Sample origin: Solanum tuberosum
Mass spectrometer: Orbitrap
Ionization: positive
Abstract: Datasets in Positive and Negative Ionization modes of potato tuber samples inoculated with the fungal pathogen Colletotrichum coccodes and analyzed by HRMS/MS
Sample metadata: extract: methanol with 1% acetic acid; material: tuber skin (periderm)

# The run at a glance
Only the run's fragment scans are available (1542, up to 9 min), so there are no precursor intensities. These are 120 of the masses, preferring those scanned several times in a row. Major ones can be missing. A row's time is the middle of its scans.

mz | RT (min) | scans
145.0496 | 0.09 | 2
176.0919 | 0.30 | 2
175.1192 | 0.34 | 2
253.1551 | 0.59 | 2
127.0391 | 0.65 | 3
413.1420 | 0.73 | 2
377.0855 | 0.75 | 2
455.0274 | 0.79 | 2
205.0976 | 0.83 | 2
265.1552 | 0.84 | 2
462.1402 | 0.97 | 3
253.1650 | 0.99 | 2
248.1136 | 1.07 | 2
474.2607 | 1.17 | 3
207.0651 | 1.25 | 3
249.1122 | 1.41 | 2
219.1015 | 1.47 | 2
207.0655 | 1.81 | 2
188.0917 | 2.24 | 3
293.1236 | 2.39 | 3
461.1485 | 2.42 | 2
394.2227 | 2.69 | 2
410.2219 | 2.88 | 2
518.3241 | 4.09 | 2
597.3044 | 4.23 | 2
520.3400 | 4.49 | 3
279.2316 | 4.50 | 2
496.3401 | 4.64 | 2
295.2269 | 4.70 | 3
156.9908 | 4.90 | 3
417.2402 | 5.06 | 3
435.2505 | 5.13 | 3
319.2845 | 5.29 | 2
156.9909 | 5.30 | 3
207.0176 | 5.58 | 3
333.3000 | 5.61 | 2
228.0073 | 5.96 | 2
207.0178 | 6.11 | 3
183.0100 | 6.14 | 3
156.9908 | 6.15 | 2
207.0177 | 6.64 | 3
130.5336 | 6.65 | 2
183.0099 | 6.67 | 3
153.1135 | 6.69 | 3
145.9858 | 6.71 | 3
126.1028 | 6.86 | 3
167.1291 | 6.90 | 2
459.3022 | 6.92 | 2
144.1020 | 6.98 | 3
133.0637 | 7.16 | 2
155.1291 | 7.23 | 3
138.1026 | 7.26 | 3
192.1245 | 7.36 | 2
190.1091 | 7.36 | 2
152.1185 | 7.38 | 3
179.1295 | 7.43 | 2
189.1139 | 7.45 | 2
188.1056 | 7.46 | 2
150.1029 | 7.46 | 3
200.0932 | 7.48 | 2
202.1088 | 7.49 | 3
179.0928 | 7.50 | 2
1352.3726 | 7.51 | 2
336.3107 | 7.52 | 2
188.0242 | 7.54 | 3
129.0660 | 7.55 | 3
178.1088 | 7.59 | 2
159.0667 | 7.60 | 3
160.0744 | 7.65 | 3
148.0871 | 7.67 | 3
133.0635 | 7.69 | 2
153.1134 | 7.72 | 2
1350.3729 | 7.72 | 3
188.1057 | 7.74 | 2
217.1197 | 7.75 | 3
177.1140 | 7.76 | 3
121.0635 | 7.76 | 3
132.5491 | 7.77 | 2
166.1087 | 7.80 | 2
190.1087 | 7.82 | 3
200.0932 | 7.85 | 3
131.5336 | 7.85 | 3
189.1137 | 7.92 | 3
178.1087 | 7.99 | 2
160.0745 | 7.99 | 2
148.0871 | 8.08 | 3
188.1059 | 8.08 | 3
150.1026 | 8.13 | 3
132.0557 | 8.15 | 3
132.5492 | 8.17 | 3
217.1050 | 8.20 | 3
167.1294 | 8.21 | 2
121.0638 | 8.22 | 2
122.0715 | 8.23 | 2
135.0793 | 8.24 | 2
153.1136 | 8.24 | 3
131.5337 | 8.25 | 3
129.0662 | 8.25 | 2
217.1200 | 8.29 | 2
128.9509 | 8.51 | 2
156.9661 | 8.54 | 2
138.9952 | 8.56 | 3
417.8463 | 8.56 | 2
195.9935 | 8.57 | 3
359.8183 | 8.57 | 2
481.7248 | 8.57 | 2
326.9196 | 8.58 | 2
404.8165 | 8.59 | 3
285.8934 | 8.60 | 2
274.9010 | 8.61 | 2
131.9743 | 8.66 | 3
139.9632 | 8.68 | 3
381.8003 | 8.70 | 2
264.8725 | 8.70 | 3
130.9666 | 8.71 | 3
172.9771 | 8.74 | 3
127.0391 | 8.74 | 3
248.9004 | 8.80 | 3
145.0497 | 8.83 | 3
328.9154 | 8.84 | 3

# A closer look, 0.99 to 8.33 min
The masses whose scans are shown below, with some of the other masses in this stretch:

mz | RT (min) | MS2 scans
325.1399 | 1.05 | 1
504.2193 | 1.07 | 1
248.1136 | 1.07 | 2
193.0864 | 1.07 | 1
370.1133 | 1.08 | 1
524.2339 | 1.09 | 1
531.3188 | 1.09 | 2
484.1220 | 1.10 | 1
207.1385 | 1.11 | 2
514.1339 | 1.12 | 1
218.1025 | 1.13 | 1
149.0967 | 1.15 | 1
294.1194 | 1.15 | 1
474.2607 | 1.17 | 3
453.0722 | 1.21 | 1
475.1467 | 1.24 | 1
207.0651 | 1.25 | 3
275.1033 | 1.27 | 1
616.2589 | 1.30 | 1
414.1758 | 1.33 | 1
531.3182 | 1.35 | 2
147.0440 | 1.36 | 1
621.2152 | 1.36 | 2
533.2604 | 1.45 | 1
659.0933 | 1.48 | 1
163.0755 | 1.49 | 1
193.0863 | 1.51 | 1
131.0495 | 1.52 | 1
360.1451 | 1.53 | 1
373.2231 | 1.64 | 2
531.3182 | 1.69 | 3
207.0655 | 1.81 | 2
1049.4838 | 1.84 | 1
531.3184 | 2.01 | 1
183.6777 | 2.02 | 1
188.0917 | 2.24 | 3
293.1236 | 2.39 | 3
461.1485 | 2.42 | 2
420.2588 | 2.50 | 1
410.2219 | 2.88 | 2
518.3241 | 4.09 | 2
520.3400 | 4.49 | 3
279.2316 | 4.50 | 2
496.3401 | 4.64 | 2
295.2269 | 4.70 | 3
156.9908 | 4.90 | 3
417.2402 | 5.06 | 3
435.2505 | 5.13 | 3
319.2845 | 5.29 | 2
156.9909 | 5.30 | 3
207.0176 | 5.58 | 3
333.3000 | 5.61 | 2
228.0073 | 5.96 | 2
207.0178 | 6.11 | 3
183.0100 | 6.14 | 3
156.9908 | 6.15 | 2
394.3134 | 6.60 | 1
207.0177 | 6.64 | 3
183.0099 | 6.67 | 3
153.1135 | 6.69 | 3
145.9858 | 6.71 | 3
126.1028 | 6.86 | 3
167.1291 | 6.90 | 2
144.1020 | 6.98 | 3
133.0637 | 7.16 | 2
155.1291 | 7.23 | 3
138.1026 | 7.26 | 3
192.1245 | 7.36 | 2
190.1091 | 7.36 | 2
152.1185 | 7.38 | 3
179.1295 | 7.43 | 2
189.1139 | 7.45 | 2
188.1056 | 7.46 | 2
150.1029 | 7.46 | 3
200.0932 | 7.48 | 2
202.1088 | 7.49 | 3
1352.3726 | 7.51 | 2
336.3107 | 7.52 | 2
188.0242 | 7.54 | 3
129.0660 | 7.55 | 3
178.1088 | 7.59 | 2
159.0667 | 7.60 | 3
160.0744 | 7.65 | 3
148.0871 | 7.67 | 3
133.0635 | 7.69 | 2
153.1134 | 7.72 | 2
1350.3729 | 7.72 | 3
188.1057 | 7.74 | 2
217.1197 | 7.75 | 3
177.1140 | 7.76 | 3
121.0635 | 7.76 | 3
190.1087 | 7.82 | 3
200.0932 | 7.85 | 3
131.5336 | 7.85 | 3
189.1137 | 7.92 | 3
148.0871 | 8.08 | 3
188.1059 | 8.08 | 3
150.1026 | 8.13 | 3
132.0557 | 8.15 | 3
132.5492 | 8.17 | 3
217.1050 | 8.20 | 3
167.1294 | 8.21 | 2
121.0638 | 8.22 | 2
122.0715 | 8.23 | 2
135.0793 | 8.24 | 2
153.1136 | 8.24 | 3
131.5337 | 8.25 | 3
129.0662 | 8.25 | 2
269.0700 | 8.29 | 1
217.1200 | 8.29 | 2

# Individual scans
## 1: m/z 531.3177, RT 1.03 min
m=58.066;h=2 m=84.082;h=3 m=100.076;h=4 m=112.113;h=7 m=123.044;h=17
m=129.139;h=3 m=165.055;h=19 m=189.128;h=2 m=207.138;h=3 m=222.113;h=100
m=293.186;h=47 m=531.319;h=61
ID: Likely Kukoamine A, O=C(CCc1ccc(O)c(O)c1)NCCCNCCCCNCCCNC(=O)CCc1ccc(O)c(O)c1 (C28H42N4O6, [M+H]+). Estimated probability 0.82.
Structure candidates for C28H42N4O6 [M+H]+, most likely first:
  Kukoamine A, O=C(CCc1ccc(O)c(O)c1)NCCCNCCCCNCCCNC(=O)CCc1ccc(O)c(O)c1: 0.82
  Kukoamine B, NCCCN(CCCCNCCCNC(=O)CCc1ccc(O)c(O)c1)C(=O)CCc1ccc(O)c(O)c1: 0.14
  other: 0.04
Peak assignments:
  531.319: C28H43N4O6+ precursor
  293.186: C16H25N2O3+ (*CCCCNCCCNC(=O)CCc1ccc(O)c(O)c1)
  222.113: C12H16NO3+ (*CCCNC(=O)CCc1ccc(O)c(O)c1)
  165.055: C9H9O3+ (*C(=O)CCc1ccc(O)c(O)c1)
  123.044: C7H7O2+ (*Cc1ccc(O)c(O)c1)
  112.113: C7H14N+

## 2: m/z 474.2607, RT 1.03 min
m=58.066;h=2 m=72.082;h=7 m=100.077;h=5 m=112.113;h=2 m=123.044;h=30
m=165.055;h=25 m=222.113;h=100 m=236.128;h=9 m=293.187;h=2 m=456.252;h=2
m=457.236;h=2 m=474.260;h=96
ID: Likely Di-dihydrocaffeoyl spermidine, O=C(CCc1ccc(O)c(O)c1)NCCCCNCCCNC(=O)CCc1ccc(O)c(O)c1 (C25H35N3O6, [M+H]+). Estimated probability 0.82. Likely class: Phenols.
Structure candidates for C25H35N3O6 [M+H]+, most likely first:
  Di-dihydrocaffeoyl spermidine, O=C(CCc1ccc(O)c(O)c1)NCCCCNCCCNC(=O)CCc1ccc(O)c(O)c1: 0.82
  NCCCCN(CCCNC(=O)CCc1ccc(O)c(O)c1)C(=O)CCc1ccc(O)c(O)c1: 0.06
  NCCCNCCCCN(C(=O)CCc1ccc(O)c(O)c1)C(=O)CCc1ccc(O)c(O)c1: 0.03
  NCCCN(CCCCNC(=O)CCc1ccc(O)c(O)c1)C(=O)CCc1ccc(O)c(O)c1: 0.03
  other: 0.06
Peak assignments:
  474.260: C25H36N3O6+ precursor
  236.128: C13H18NO3+ (*CCCCNC(=O)CCc1ccc(O)c(O)c1)
  222.113: C12H16NO3+ (*CCCNC(=O)CCc1ccc(O)c(O)c1)
  165.055: C9H9O3+ (*C(=O)CCc1ccc(O)c(O)c1)
  123.044: C7H7O2+ (*Cc1ccc(O)c(O)c1)
  100.077: C5H10NO+
  72.082: C4H10N+

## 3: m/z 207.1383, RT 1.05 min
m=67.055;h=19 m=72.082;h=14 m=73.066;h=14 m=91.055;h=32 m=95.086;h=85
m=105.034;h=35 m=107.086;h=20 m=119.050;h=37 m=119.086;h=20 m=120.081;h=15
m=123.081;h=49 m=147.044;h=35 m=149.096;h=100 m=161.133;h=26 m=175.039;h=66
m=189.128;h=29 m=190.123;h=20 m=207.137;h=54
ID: Precursor loses H2O to 189.128, CH2O2 to 161.133. Fragments with one fitting formula: 161.133 C12H17+, 123.081 C8H11O+, 119.086 C9H11+, 107.086 C8H11+, 95.086 C7H11+, 91.055 C7H7+, 73.066 C4H9O+, 72.082 C4H10N+, 67.055 C5H7+. Often a marker: 91.055 (benzyl or tropylium); isomers are possible. No confident formula. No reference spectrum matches.

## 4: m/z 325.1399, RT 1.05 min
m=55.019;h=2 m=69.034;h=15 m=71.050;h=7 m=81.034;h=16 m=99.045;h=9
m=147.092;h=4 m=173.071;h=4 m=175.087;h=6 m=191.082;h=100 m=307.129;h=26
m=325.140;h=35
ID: Composition C15H21N2O6+; not identified further. Estimated probability 1.00.
Peak assignments:
  325.140: C15H21N2O6+ precursor
  307.129: C15H19N2O5+ (loss of H2O)
  191.082: C10H11N2O2+ (loss of C5H10O4)
  175.087: C10H11N2O+ (loss of C5H10O5)
  173.071: C10H9N2O+ (loss of C5H12O5)
  99.045: C5H7O2+
  81.034: C5H5O+
  71.050: C4H7O+
  69.034: C4H5O+

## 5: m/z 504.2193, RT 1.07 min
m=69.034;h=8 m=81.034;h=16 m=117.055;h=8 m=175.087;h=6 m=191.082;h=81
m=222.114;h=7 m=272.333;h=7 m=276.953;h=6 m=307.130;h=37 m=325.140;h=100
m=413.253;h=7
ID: Composition C21H34N3O11+; not identified further. This ion alone may not settle the call. Estimated probability 0.91.
Peak assignments:
  325.140: C15H21N2O6+ (loss of C6H13NO5)
  307.130: C15H19N2O5+ (loss of C6H15NO6)
  222.114: C12H16NO3+
  191.082: C10H11N2O2+
  175.087: C10H11N2O+
  117.055: C5H9O3+
  81.034: C5H5O+
  69.034: C4H5O+

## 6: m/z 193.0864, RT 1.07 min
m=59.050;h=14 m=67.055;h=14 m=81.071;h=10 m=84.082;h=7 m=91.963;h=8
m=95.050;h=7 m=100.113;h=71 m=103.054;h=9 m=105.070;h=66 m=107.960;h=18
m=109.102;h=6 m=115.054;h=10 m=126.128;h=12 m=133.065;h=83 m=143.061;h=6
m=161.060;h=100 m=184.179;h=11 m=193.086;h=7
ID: Composition C11H13O3+; not identified further. Estimated probability 1.00.
Structure candidates for C11H14O4 [M+H-H2O]+, most likely first:
  Sinapyl alcohol, COc1cc(C=CCO)cc(OC)c1O: 0.13
  other: 0.87
Peak assignments:
  193.086: C11H13O3+ precursor
  161.060: C10H9O2+ (loss of CH4O)
  133.065: C9H9O+ (loss of C2H4O2)
  115.054: C9H7+ (loss of C2H6O3)
  109.102: C8H13+ (loss of C3O3)
  105.070: C8H9+ (loss of C3H4O3)
  103.054: C8H7+ (loss of C3H6O3)
  95.050: C6H7O+ (loss of C5H6O2)
  81.071: C6H9+ (loss of C5H4O3)
  67.055: C5H7+ (loss of C6H6O3)
  59.050: C3H7O+ (loss of C8H6O2)

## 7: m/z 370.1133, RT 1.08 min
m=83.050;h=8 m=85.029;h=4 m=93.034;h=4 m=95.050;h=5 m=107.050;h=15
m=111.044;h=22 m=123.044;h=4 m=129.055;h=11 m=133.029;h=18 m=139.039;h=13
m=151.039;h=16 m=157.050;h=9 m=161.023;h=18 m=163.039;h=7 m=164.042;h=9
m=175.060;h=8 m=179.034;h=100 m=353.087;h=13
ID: Likely formula C16H16O9 ([M+NH4]+, ion C16H20NO9+). Estimated probability 0.99.
Structure candidates for C16H16O9 [M+NH4]+, most likely first:
  Chlorogenoquinone (Not validated), O=C(C=CC1=CC(=O)C(=O)C=C1)OC1CC(O)(C(=O)O)CC(O)C1O: 0.19
  other: 0.81
Peak assignments:
  353.087: C16H17O9+ (loss of NH3)
  179.034: C9H7O4+ (loss of C7H13NO5)
  175.060: C7H11O5+ (loss of C9H9NO4)
  163.039: C9H7O3+
  161.023: C9H5O3+
  157.050: C7H9O4+
  151.039: C8H7O3+
  139.039: C7H7O3+
  133.029: C8H5O2+
  129.055: C6H9O3+
  123.044: C7H7O2+
  111.044: C6H7O2+
  107.050: C7H7O+
  95.050: C6H7O+
  93.034: C6H5O+
  83.050: C5H7O+

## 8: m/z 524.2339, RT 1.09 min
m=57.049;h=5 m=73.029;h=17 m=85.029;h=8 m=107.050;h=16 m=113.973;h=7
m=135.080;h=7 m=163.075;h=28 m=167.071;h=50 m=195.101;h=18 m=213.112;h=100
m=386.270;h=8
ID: Likely formula C22H34O13 ([M+NH4]+, ion C22H38NO13+). Estimated probability 0.98.
Structure candidates for C22H34O13 [M+NH4]+, most likely first:
  COc1cc(CCCO)cc(OC)c1OC1OC(COC2OCC(O)C(O)C2O)C(O)C(O)C1O (in silico): 0.14
  other: 0.86
Peak assignments:
  213.112: C11H17O4+
  195.101: C11H15O3+
  167.071: C9H11O3+
  163.075: C10H11O2+
  135.080: C9H11O+
  107.050: C7H7O+
  85.029: C4H5O2+
  73.029: C3H5O2+

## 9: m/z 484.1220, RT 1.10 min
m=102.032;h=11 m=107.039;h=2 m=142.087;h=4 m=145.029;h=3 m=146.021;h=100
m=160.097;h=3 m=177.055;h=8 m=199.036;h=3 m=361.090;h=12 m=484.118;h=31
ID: Likely formula C22H23NO10 ([M+Na]+, ion C22H23NNaO10+). Estimated probability 0.91.
Peak assignments:
  484.118: C22H23NNaO10+ precursor
  361.090: C16H18NaO8+ (loss of C6H5NO2)
  177.055: C10H9O3+
  146.021: C6H5NNaO2+
  142.087: C7H12NO2+
  102.032: C5H5NNa+

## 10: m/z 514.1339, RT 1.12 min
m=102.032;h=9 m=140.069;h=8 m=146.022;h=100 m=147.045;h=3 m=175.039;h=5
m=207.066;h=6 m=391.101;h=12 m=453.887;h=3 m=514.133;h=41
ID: Likely formula C23H25NO11 ([M+Na]+, ion C23H25NNaO11+). Estimated probability 0.91. Likely class: Cinnamic acids and derivatives. This ion alone may not settle the call.
Peak assignments:
  514.133: C23H25NNaO11+ precursor
  391.101: C17H20NaO9+ (loss of C6H5NO2)
  207.066: C11H11O4+
  175.039: C10H7O3+
  146.022: C6H5NNaO2+
  140.069: C5H11NNaO2+
  102.032: C5H5NNa+

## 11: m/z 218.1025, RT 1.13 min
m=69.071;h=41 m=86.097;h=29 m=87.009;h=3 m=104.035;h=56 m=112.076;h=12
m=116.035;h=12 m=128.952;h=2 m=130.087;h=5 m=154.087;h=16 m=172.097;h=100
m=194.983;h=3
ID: Likely formula C9H15NO5 ([M+H]+, ion C9H16NO5+). Estimated probability 1.00.
Structure candidates for C9H15NO5 [M+H]+, most likely first:
  2-[(2-carboxyacetyl)amino]-3-methylpentanoic acid, CCC(C)C(NC(=O)CC(=O)O)C(=O)O (in silico): 0.19
  other: 0.81
Peak assignments:
  172.097: C8H14NO3+ (loss of CH2O2)
  154.087: C8H12NO2+ (loss of CH2O2 + H2O)
  130.087: C6H12NO2+ (loss of C3H4O3)
  116.035: C4H6NO3+ (loss of C5H10O2)
  112.076: C6H10NO+ (loss of C3H6O4)
  104.035: C3H6NO3+ (loss of C6H10O2)
  86.097: C5H12N+ (loss of C4H4O5)
  69.071: C5H9+ (loss of C4H7NO5)

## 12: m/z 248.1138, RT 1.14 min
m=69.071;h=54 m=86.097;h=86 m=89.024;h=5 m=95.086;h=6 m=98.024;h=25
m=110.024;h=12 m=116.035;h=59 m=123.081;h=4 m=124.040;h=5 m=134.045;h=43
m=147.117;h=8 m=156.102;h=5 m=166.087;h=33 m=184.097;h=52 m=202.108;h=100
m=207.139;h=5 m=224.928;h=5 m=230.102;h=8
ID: Likely formula C10H17NO6 ([M+H]+, ion C10H18NO6+). Estimated probability 1.00.
Structure candidates for C10H17NO6 [M+H]+, most likely first:
  CCC(C)C(NC(=O)C(O)CC(=O)O)C(=O)O (in silico): 0.16
  CCC(C)C(NC(=O)CC(O)C(=O)O)C(=O)O: 0.05
  other: 0.79
Peak assignments:
  230.102: C10H16NO5+ (loss of H2O)
  202.108: C9H16NO4+ (loss of CH2O2)
  184.097: C9H14NO3+ (loss of CH2O2 + H2O)
  166.087: C9H12NO2+
  156.102: C8H14NO2+ (loss of C2H4O4)
  134.045: C4H8NO4+ (loss of C6H10O2)
  124.040: C6H6NO2+
  123.081: C8H11O+ (loss of C2H7NO5)
  116.035: C4H6NO3+ (loss of C6H12O3)
  110.024: C5H4NO2+
  98.024: C4H4NO2+ (loss of C6H14O4)
  95.086: C7H11+ (loss of C3H7NO6)
  89.024: C3H5O3+ (loss of C7H13NO3)
  86.097: C5H12N+ (loss of C5H6O6)
  69.071: C5H9+ (loss of C5H9NO6)

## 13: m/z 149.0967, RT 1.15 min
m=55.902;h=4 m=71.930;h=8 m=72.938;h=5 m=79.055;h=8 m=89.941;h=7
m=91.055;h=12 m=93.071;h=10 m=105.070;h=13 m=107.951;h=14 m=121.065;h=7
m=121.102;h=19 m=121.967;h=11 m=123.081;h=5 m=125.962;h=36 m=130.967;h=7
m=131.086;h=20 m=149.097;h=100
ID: Composition C10H13O+; not identified further. Estimated probability 1.00.
Peak assignments:
  149.097: C10H13O+ precursor
  131.086: C10H11+ (loss of H2O)
  123.081: C8H11O+ (loss of C2H2)
  121.102: C9H13+ (loss of CO)
  121.065: C8H9O+ (loss of C2H4)
  105.070: C8H9+ (loss of C2H4O)
  93.071: C7H9+ (loss of C3H4O)
  91.055: C7H7+ (loss of C3H6O)
  79.055: C6H7+ (loss of C4H6O)

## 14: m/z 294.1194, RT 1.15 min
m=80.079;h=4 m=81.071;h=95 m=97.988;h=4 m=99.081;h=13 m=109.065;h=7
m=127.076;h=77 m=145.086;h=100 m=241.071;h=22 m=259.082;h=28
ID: Likely formula C11H16O8 ([M+NH4]+, ion C11H20NO8+). Estimated probability 0.98.
Peak assignments:
  259.082: C11H15O7+ (loss of H2O + NH3)
  241.071: C11H13O6+ (loss of 2 H2O + NH3)
  145.086: C7H13O3+ (loss of C4H7NO5)
  127.076: C7H11O2+ (loss of C4H9NO6)
  109.065: C7H9O+ (loss of C4H11NO7)
  99.081: C6H11O+ (loss of C5H9NO7)
  81.071: C6H9+

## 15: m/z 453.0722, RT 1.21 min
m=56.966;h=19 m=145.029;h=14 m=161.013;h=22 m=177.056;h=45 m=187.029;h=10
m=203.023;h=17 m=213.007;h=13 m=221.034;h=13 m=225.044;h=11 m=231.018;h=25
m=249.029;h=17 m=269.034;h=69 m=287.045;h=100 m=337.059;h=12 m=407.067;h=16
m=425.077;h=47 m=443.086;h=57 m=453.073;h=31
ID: Likely calcium adduct ion: CaC18H21O11+. Estimated probability 0.82.

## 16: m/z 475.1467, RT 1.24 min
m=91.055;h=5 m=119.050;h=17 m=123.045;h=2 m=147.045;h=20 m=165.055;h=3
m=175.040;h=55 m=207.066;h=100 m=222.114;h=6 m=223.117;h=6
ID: Composition C20H27O13+; not identified further. Estimated probability 0.99.
Peak assignments:
  207.066: C11H11O4+
  175.040: C10H7O3+
  147.045: C9H7O2+
  119.050: C8H7O+
  91.055: C7H7+

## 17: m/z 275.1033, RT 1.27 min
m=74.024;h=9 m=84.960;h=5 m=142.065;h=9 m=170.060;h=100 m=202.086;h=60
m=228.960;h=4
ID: Likely formula C14H14N2O4 ([M+H]+, ion C14H15N2O4+). Estimated probability 0.98.
Structure candidates for C14H14N2O4 [M+H]+, most likely first:
  COC(=O)C1NC(C(=O)O)Cc2c1[nH]c1ccccc21 (in silico): 0.19
  other: 0.81
Peak assignments:
  202.086: C12H12NO2+ (loss of C2H3NO2)
  170.060: C11H8NO+ (loss of C3H7NO3)
  142.065: C10H8N+ (loss of C4H7NO4)
  74.024: C2H4NO2+

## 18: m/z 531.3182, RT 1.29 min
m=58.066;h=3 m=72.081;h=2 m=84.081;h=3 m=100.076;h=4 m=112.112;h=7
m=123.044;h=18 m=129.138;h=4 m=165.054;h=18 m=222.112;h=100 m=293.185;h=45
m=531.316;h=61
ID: Likely Kukoamine A, O=C(CCc1ccc(O)c(O)c1)NCCCNCCCCNCCCNC(=O)CCc1ccc(O)c(O)c1 (C28H42N4O6, [M+H]+). Estimated probability 0.82.
Structure candidates for C28H42N4O6 [M+H]+, most likely first:
  Kukoamine A, O=C(CCc1ccc(O)c(O)c1)NCCCNCCCCNCCCNC(=O)CCc1ccc(O)c(O)c1: 0.82
  Kukoamine B, NCCCN(CCCCNCCCNC(=O)CCc1ccc(O)c(O)c1)C(=O)CCc1ccc(O)c(O)c1: 0.14
  other: 0.04
Peak assignments:
  531.316: C28H43N4O6+ precursor
  293.185: C16H25N2O3+ (*CCCCNCCCNC(=O)CCc1ccc(O)c(O)c1)
  165.054: C9H9O3+ (*C(=O)CCc1ccc(O)c(O)c1)
  123.044: C7H7O2+ (*Cc1ccc(O)c(O)c1)
  112.112: C7H14N+

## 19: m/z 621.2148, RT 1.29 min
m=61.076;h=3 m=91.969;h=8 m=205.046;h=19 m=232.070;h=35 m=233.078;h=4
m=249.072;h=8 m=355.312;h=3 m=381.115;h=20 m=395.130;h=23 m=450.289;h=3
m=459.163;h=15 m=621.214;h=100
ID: Likely formula C28H38O14 ([M+Na]+, ion C28H38NaO14+). Estimated probability 0.97.
Structure candidates for C28H38O14 [M+Na]+, most likely first:
  COc1cc(C=CCO)cc(OC)c1OC(CO)C(O)c1cc(OC)c(OC2OC(CO)C(O)C(O)C2O)c(OC)c1: 0.44
  COc1cc(C(O)C(COC2OC(CO)C(O)C(O)C2O)Oc2c(OC)cc(CC=CO)cc2OC)cc(OC)c1O: 0.04
  COc1cc(OC(CO)C(O)c2cc(OC)c(OC3OC(CO)C(O)C(O)C3O)c(OC)c2)c(OC)cc1C=CCO: 0.04
  other: 0.48
Peak assignments:
  621.214: C28H38NaO14+ precursor
  459.163: C22H28NaO9+ (loss of C6H10O5)
  381.115: C16H22NaO9+
  233.078: C11H14NaO4+
  232.070: C11H13NaO4+•

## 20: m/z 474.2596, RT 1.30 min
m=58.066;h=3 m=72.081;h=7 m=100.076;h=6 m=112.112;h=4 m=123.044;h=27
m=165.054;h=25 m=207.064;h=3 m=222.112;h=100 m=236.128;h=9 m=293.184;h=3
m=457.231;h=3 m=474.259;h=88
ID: Likely Di-dihydrocaffeoyl spermidine, O=C(CCc1ccc(O)c(O)c1)NCCCCNCCCNC(=O)CCc1ccc(O)c(O)c1 (C25H35N3O6, [M+H]+). Estimated probability 0.82.
Structure candidates for C25H35N3O6 [M+H]+, most likely first:
  Di-dihydrocaffeoyl spermidine, O=C(CCc1ccc(O)c(O)c1)NCCCCNCCCNC(=O)CCc1ccc(O)c(O)c1: 0.82
  NCCCCN(CCCNC(=O)CCc1ccc(O)c(O)c1)C(=O)CCc1ccc(O)c(O)c1: 0.06
  NCCCNCCCCN(C(=O)CCc1ccc(O)c(O)c1)C(=O)CCc1ccc(O)c(O)c1: 0.03
  NCCCN(CCCCNC(=O)CCc1ccc(O)c(O)c1)C(=O)CCc1ccc(O)c(O)c1: 0.03
  other: 0.06
Peak assignments:
  474.259: C25H36N3O6+ precursor
  236.128: C13H18NO3+ (*CCCCNC(=O)CCc1ccc(O)c(O)c1)
  222.112: C12H16NO3+ (*CCCNC(=O)CCc1ccc(O)c(O)c1)
  165.054: C9H9O3+ (*C(=O)CCc1ccc(O)c(O)c1)
  123.044: C7H7O2+ (*Cc1ccc(O)c(O)c1)
  100.076: C5H10NO+
  72.081: C4H10N+

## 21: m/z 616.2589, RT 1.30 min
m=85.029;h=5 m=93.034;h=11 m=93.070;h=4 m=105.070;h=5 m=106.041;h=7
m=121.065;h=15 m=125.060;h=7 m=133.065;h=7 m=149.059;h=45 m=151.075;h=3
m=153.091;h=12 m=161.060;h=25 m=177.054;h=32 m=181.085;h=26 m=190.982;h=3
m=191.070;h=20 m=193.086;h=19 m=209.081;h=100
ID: Comes out with scan 19, and together they fit one molecule, C28H38O14, as [M+Na]+ there and [M+NH4]+ here. [M+NH4]+ of C28H38O14; a weak lead is COc1cc(C=CCO)cc(OC)c1OC(CO)C(O)c1cc(OC)c(OC2OC(CO)C(O)C(O)C2O)c(OC)c1 or something close to it. Estimated probability 0.52. Likely class: Lignan glycosides.
Structure candidates for C28H38O14 [M+NH4]+, most likely first:
  COc1cc(C=CCO)cc(OC)c1OC(CO)C(O)c1cc(OC)c(OC2OC(CO)C(O)C(O)C2O)c(OC)c1: 0.11
  COc1cc(C(O)C(COC2OC(CO)C(O)C(O)C2O)Oc2c(OC)cc(C=CCO)cc2OC)cc(OC)c1O: 0.09
  COc1cc(C(O)C(CO)Oc2c(OC)cc(C=CCOC3OC(CO)C(O)C(O)C3O)cc2OC)cc(OC)c1O: 0.04
  COc1cc(C(O)C(COC2C(O)OC(CO)C(O)C2O)Oc2c(OC)cc(C=CCO)cc2OC)cc(OC)c1O: 0.03
  other: 0.73
Peak assignments:
  209.081: C11H13O4+
  193.086: C11H13O3+
  191.070: C11H11O3+
  181.085: C10H13O3+
  177.054: C10H9O3+
  161.060: C10H9O2+
  153.091: C9H13O2+
  149.059: C9H9O2+
  133.065: C9H9O+
  125.060: C7H9O2+
  121.065: C8H9O+
  105.070: C8H9+
  93.034: C6H5O+
  85.029: C4H5O2+

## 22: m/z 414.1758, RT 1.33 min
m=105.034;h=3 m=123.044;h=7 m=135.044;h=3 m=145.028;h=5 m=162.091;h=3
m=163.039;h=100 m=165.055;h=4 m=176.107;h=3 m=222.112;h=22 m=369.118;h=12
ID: Precursor loses C2H7N to 369.118. Candidate ion formulas, none certain: C19H28NO9+ 0.80. Assuming C19H28NO9+: fragments: 369.118 C17H21O9+, 222.112 C12H16NO3+, 165.055 C9H9O3+, 163.039 C9H7O3+, 145.028 C9H5O2+, 123.044 C7H7O2+. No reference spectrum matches.

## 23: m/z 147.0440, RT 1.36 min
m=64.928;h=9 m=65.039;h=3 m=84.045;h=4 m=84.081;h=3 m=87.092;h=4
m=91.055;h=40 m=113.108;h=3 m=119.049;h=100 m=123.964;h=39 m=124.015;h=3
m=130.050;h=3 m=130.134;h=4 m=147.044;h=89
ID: Composition C9H7O2+; not identified further. Estimated probability 1.00.
Peak assignments:
  147.044: C9H7O2+ precursor
  119.049: C8H7O+ (loss of CO)
  91.055: C7H7+ (loss of C2O2)

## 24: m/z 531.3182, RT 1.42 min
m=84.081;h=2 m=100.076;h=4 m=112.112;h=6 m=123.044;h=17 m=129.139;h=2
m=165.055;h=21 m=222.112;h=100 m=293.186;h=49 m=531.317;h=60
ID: Likely Kukoamine A, O=C(CCc1ccc(O)c(O)c1)NCCCNCCCCNCCCNC(=O)CCc1ccc(O)c(O)c1 (C28H42N4O6, [M+H]+). Estimated probability 0.82. Likely class: Phenols.
Structure candidates for C28H42N4O6 [M+H]+, most likely first:
  Kukoamine A, O=C(CCc1ccc(O)c(O)c1)NCCCNCCCCNCCCNC(=O)CCc1ccc(O)c(O)c1: 0.82
  Kukoamine B, NCCCN(CCCCNCCCNC(=O)CCc1ccc(O)c(O)c1)C(=O)CCc1ccc(O)c(O)c1: 0.14
  other: 0.04
Peak assignments:
  531.317: C28H43N4O6+ precursor
  293.186: C16H25N2O3+ (*CCCCNCCCNC(=O)CCc1ccc(O)c(O)c1)
  222.112: C12H16NO3+ (*CCCNC(=O)CCc1ccc(O)c(O)c1)
  165.055: C9H9O3+ (*C(=O)CCc1ccc(O)c(O)c1)
  123.044: C7H7O2+ (*Cc1ccc(O)c(O)c1)
  112.112: C7H14N+

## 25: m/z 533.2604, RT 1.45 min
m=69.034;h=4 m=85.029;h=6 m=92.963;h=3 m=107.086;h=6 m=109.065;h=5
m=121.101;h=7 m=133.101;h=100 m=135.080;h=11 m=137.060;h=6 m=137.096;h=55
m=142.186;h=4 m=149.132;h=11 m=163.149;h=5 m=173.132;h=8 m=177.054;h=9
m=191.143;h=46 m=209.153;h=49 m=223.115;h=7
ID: [M+H]+ of C25H40O12; a weak lead is CC1=CC(=O)CC(C)(C)C1C=CC(C)OC1OC(CO)C(O)C(O)C1OC1OC(CO)C(O)C(O)C1O or something close to it. Estimated probability 0.51.
Structure candidates for C25H40O12 [M+H]+, most likely first:
  CC1=CC(=O)CC(C)(C)C1C=CC(C)OC1OC(CO)C(O)C(O)C1OC1OC(CO)C(O)C(O)C1O: 0.12
  CC1=CC(=O)CC(C)(C)C1C=CC(C)OC1OC(COC2OC(CO)C(O)C(O)C2O)C(O)C(O)C1O: 0.11
  other: 0.77
Peak assignments:
  209.153: C13H21O2+
  191.143: C13H19O+
  173.132: C13H17+
  163.149: C12H19+
  149.132: C11H17+
  137.096: C9H13O+
  137.060: C8H9O2+
  135.080: C9H11O+
  133.101: C10H13+
  121.101: C9H13+
  109.065: C7H9O+
  107.086: C8H11+
  85.029: C4H5O2+

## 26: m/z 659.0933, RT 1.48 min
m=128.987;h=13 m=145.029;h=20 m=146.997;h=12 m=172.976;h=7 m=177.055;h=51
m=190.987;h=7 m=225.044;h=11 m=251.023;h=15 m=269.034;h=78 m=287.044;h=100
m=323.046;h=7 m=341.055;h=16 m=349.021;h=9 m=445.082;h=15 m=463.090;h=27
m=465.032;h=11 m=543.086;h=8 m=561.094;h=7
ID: Candidate ion formulas, none certain: C26H29O16P2+ 0.15. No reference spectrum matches.

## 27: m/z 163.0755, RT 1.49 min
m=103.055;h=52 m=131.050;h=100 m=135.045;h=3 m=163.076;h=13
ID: Composition C10H11O2+; not identified further. Possibly formed in the source. Estimated probability 1.00.
Peak assignments:
  163.076: C10H11O2+ precursor
  131.050: C9H7O+ (loss of CH4O)
  103.055: C8H7+ (loss of C2H4O2)

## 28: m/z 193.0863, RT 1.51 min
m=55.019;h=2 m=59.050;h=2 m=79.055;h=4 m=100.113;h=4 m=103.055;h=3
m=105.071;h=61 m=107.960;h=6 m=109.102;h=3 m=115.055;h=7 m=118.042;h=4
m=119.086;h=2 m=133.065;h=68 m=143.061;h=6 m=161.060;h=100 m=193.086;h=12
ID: Composition C11H13O3+; not identified further. Estimated probability 1.00.
Peak assignments:
  193.086: C11H13O3+ precursor
  161.060: C10H9O2+ (loss of CH4O)
  133.065: C9H9O+ (loss of C2H4O2)
  115.055: C9H7+ (loss of C2H6O3)
  105.071: C8H9+ (loss of C3H4O3)
  79.055: C6H7+ (loss of C5H6O3)

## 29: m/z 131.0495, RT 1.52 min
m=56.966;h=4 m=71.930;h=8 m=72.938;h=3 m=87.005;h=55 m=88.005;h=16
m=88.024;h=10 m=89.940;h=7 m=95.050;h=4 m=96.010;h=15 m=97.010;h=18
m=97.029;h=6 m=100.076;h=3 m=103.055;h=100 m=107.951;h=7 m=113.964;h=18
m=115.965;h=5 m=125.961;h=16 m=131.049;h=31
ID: Composition C9H7O+; not identified further. Possibly formed in the source.

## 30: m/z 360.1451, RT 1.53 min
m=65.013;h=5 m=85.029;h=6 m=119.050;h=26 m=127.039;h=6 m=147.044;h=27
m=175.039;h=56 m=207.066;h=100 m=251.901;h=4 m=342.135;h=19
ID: Likely formula C19H21NO6 ([M+H]+, ion C19H22NO6+). Estimated probability 0.96.
Structure candidates for C19H21NO6 [M+H]+, most likely first:
  COc1cc(C=CC(=O)NCCc2ccc(O)c(O)c2)cc(OC)c1O: 0.13
  COc1cc(C=CC(=O)NCC(O)c2ccc(O)cc2)cc(OC)c1O (in silico): 0.04
  other: 0.83
Peak assignments:
  342.135: C19H20NO5+ (loss of H2O)
  207.066: C11H11O4+ (loss of C8H11NO2)
  175.039: C10H7O3+ (loss of C9H15NO3)
  147.044: C9H7O2+
  127.039: C6H7O3+
  119.050: C8H7O+
  85.029: C4H5O2+

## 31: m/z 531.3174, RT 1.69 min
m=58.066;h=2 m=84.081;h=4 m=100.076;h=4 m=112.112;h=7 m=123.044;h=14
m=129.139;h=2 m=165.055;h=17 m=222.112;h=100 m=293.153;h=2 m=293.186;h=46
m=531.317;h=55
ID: Likely Kukoamine A, O=C(CCc1ccc(O)c(O)c1)NCCCNCCCCNCCCNC(=O)CCc1ccc(O)c(O)c1 (C28H42N4O6, [M+H]+). Estimated probability 0.82.
Structure candidates for C28H42N4O6 [M+H]+, most likely first:
  Kukoamine A, O=C(CCc1ccc(O)c(O)c1)NCCCNCCCCNCCCNC(=O)CCc1ccc(O)c(O)c1: 0.82
  Kukoamine B, NCCCN(CCCCNCCCNC(=O)CCc1ccc(O)c(O)c1)C(=O)CCc1ccc(O)c(O)c1: 0.14
  other: 0.04
Peak assignments:
  531.317: C28H43N4O6+ precursor
  293.186: C16H25N2O3+ (*CCCCNCCCNC(=O)CCc1ccc(O)c(O)c1)
  222.112: C12H16NO3+ (*CCCNC(=O)CCc1ccc(O)c(O)c1)
  165.055: C9H9O3+ (*C(=O)CCc1ccc(O)c(O)c1)
  123.044: C7H7O2+ (*Cc1ccc(O)c(O)c1)
  112.112: C7H14N+

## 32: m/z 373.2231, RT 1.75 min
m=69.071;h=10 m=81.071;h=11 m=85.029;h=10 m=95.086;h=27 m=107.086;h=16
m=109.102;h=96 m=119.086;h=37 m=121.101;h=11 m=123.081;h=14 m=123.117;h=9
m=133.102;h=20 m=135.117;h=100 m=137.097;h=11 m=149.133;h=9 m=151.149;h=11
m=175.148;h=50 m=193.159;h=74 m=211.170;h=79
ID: Likely formula C19H32O7 ([M+H]+, ion C19H33O7+). Estimated probability 0.96.
Structure candidates for C19H32O7 [M+H]+, most likely first:
  CC1=CC(=O)CC(C)(C)C1CCC(C)OC1OC(CO)C(O)C(O)C1O: 0.12
  other: 0.88
Peak assignments:
  211.170: C13H23O2+ (loss of C6H10O5)
  193.159: C13H21O+ (loss of C6H12O6)
  175.148: C13H19+ (loss of C6H14O7)
  151.149: C11H19+
  149.133: C11H17+
  137.097: C9H13O+
  135.117: C10H15+
  133.102: C10H13+
  123.117: C9H15+
  123.081: C8H11O+
  121.101: C9H13+
  119.086: C9H11+
  109.102: C8H13+
  107.086: C8H11+
  95.086: C7H11+
  85.029: C4H5O2+
  81.071: C6H9+
  69.071: C5H9+

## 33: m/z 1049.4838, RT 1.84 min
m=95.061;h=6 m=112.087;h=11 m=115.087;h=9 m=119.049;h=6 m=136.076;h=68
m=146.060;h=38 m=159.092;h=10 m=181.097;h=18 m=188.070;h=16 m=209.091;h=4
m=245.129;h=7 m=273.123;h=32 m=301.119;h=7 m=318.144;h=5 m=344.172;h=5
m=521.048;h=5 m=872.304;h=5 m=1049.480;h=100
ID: Fragments with one fitting formula: 159.092 C10H11N2+, 115.087 C5H11N2O+, 95.061 C5H7N2+. No confident formula. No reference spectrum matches.

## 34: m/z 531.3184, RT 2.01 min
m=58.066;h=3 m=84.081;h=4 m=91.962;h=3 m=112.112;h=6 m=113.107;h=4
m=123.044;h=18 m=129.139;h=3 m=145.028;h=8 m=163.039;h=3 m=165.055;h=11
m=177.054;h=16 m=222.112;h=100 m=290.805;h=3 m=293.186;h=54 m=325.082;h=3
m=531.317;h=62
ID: Likely Kukoamine A, O=C(CCc1ccc(O)c(O)c1)NCCCNCCCCNCCCNC(=O)CCc1ccc(O)c(O)c1 (C28H42N4O6, [M+H]+). Estimated probability 0.81.
Structure candidates for C28H42N4O6 [M+H]+, most likely first:
  Kukoamine A, O=C(CCc1ccc(O)c(O)c1)NCCCNCCCCNCCCNC(=O)CCc1ccc(O)c(O)c1: 0.81
  Kukoamine B, NCCCN(CCCCNCCCNC(=O)CCc1ccc(O)c(O)c1)C(=O)CCc1ccc(O)c(O)c1: 0.14
  other: 0.05
Peak assignments:
  531.317: C28H43N4O6+ precursor
  293.186: C16H25N2O3+ (*CCCCNCCCNC(=O)CCc1ccc(O)c(O)c1)
  222.112: C12H16NO3+ (*CCCNC(=O)CCc1ccc(O)c(O)c1)
  177.054: C10H9O3+
  165.055: C9H9O3+ (*C(=O)CCc1ccc(O)c(O)c1)
  145.028: C9H5O2+
  123.044: C7H7O2+ (*Cc1ccc(O)c(O)c1)
  113.107: C6H13N2+
  112.112: C7H14N+

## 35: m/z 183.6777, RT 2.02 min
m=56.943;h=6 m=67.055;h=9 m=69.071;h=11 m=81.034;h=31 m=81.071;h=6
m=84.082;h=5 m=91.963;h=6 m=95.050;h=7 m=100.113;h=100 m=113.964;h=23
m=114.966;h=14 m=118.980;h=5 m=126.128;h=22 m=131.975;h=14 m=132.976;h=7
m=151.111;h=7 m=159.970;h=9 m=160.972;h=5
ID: No confident formula. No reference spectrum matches.

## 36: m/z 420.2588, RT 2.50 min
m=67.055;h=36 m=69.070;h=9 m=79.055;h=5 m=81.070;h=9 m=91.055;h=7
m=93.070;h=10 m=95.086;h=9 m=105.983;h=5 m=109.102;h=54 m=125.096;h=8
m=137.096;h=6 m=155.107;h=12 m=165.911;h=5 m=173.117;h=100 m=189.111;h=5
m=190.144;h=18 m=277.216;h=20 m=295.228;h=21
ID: Tentative composition C20H38NO8+. Estimated probability 0.54.
Peak assignments:
  295.228: C18H31O3+ (loss of C2H7NO5)
  277.216: C18H29O2+
  190.144: C9H20NO3+
  173.117: C9H17O3+
  155.107: C9H15O2+
  137.096: C9H13O+
  125.096: C8H13O+
  109.102: C8H13+
  95.086: C7H11+
  93.070: C7H9+
  91.055: C7H7+
  81.070: C6H9+
  79.055: C6H7+
  69.070: C5H9+
  67.055: C5H7+

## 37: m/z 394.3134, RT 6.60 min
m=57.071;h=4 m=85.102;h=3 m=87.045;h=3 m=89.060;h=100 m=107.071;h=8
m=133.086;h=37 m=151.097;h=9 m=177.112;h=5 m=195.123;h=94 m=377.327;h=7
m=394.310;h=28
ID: Fragments with one fitting formula: 107.071 C4H11O3+, 89.060 C4H9O2+. Often a marker: 89.060 (polyethylene glycol unit); isomers are possible. No confident formula. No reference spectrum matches.

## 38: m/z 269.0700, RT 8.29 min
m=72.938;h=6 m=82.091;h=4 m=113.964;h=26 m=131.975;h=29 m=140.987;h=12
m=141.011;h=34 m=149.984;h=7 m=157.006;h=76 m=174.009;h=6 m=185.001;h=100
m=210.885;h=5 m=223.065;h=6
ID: Likely iron adduct ion: FeC9H17N4O2+. Estimated probability 0.64.

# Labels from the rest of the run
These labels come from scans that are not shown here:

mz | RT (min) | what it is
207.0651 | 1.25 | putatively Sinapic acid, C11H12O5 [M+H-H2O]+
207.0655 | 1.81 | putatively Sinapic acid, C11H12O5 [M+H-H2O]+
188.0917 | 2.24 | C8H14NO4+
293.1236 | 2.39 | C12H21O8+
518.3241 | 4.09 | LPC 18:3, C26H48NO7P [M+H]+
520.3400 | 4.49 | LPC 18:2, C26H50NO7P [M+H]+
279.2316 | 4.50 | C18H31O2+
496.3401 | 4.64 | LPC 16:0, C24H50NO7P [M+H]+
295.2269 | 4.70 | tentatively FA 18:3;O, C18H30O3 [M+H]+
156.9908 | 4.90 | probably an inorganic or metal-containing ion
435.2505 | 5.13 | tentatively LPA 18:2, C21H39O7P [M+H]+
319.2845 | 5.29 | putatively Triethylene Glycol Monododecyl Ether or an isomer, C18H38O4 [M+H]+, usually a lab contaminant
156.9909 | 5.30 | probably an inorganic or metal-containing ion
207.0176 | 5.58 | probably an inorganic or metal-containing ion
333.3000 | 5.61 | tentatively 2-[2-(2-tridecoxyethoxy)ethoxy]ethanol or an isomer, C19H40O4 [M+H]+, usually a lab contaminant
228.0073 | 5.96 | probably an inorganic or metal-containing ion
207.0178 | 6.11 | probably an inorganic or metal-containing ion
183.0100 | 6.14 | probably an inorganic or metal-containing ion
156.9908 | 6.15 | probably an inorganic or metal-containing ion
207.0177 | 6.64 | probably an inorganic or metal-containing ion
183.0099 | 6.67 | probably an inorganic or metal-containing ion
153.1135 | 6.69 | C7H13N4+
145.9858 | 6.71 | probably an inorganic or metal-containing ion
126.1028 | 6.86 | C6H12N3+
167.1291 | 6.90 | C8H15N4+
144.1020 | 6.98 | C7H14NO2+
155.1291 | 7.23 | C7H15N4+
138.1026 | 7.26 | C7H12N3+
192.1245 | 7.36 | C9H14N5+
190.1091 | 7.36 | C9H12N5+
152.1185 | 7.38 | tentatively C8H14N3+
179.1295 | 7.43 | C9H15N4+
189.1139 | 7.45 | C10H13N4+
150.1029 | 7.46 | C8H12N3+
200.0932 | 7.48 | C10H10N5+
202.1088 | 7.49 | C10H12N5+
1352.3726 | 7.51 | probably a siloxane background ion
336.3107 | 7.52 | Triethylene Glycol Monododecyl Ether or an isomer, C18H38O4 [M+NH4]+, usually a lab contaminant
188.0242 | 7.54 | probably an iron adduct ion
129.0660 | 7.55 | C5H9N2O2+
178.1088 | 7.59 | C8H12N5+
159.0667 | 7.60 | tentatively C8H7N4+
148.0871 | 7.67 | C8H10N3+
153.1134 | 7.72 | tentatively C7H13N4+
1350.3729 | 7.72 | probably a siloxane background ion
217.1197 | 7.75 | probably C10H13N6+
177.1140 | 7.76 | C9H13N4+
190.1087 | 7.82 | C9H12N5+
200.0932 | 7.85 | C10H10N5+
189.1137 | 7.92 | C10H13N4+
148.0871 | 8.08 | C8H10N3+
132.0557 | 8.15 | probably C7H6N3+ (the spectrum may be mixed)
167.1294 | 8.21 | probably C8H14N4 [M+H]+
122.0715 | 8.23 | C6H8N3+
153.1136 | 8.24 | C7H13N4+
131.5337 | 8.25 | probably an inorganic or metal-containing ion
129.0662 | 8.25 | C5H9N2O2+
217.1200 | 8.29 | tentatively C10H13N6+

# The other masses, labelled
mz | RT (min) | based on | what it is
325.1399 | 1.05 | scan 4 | C15H21N2O6+
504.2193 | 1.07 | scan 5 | probably C21H34N3O11+
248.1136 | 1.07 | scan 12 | probably C10H17NO6 [M+H]+
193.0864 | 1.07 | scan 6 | C11H13O3+
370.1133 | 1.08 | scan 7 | probably C16H16O9 [M+NH4]+
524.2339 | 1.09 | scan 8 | probably C22H34O13 [M+NH4]+
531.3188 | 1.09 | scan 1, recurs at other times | likely Kukoamine A, C28H42N4O6 [M+H]+ (perhaps background, or a peak's tail)
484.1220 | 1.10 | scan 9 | probably C22H23NO10 [M+Na]+
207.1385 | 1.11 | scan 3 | no label
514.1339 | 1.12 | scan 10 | probably C23H25NO11 [M+Na]+
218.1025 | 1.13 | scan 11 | probably C9H15NO5 [M+H]+
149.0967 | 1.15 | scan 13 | C10H13O+
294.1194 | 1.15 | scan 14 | probably C11H16O8 [M+NH4]+
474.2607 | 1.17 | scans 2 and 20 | likely Di-dihydrocaffeoyl spermidine, C25H35N3O6 [M+H]+
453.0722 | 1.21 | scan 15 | probably a calcium adduct ion
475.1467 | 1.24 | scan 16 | C20H27O13+
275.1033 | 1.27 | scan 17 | probably C14H14N2O4 [M+H]+
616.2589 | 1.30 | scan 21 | tentatively COc1cc(C=CCO)cc(OC)c1OC(CO)C(O)c1cc(OC)c(OC2OC(CO)C(O)C(O)C2O)c(OC)c1 or an isomer, C28H38O14 [M+NH4]+
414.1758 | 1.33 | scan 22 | no label
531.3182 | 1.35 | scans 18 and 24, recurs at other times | likely Kukoamine A, C28H42N4O6 [M+H]+ (perhaps background, or a peak's tail)
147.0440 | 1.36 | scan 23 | C9H7O2+
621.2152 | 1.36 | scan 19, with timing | probably [M+Na]+ of the molecule that gives 616.2589 (C28H38O14)
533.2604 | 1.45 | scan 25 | tentatively CC1=CC(=O)CC(C)(C)C1C=CC(C)OC1OC(CO)C(O)C(O)C1OC1OC(CO)C(O)C(O)C1O or an isomer, C25H40O12 [M+H]+
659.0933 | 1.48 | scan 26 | no label
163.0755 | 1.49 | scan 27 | C10H11O2+
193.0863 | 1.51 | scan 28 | C11H13O3+
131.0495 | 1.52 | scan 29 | probably C9H7O+
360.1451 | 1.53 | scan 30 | probably C19H21NO6 [M+H]+
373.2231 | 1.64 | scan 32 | probably C19H32O7 [M+H]+
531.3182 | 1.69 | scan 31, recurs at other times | likely Kukoamine A, C28H42N4O6 [M+H]+ (perhaps background, or a peak's tail)
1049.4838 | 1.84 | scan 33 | no label
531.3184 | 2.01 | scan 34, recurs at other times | likely Kukoamine A, C28H42N4O6 [M+H]+ (perhaps background, or a peak's tail)
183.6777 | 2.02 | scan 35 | no label
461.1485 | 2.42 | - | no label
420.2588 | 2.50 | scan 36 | tentatively C20H38NO8+
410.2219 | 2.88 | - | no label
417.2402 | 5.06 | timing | probably [M+H-H2O]+ of the molecule that gives 435.2505 (tentatively LPA 18:2)
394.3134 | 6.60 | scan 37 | no label
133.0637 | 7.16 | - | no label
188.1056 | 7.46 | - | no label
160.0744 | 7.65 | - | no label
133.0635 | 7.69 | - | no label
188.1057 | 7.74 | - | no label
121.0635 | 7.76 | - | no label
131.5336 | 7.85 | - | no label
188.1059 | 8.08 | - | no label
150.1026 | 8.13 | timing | probably [M+H-NH3]+ of the molecule that gives 167.1294 (C8H14N4)
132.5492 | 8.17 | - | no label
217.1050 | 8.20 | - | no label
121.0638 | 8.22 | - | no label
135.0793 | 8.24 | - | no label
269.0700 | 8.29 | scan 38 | probably an iron adduct ion

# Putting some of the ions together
- At 1.30 min, 2 masses probably come from one molecule, tentatively COc1cc(C=CCO)cc(OC)c1OC(CO)C(O)c1cc(OC)c(OC2OC(CO)C(O)C(O)C2O)c(OC)c1 or an isomer (C28H38O14): 616.2589 [M+NH4]+ and 621.2152 [M+Na]+.
- At 5.13 min, 2 masses probably come from one molecule, tentatively LPA 18:2 (C21H39O7P): 435.2505 [M+H]+ and 417.2402 [M+H-H2O]+.
- At 8.21 min, 2 masses probably come from one molecule, C8H14N4: 167.1294 [M+H]+ and 150.1026 [M+H-NH3]+.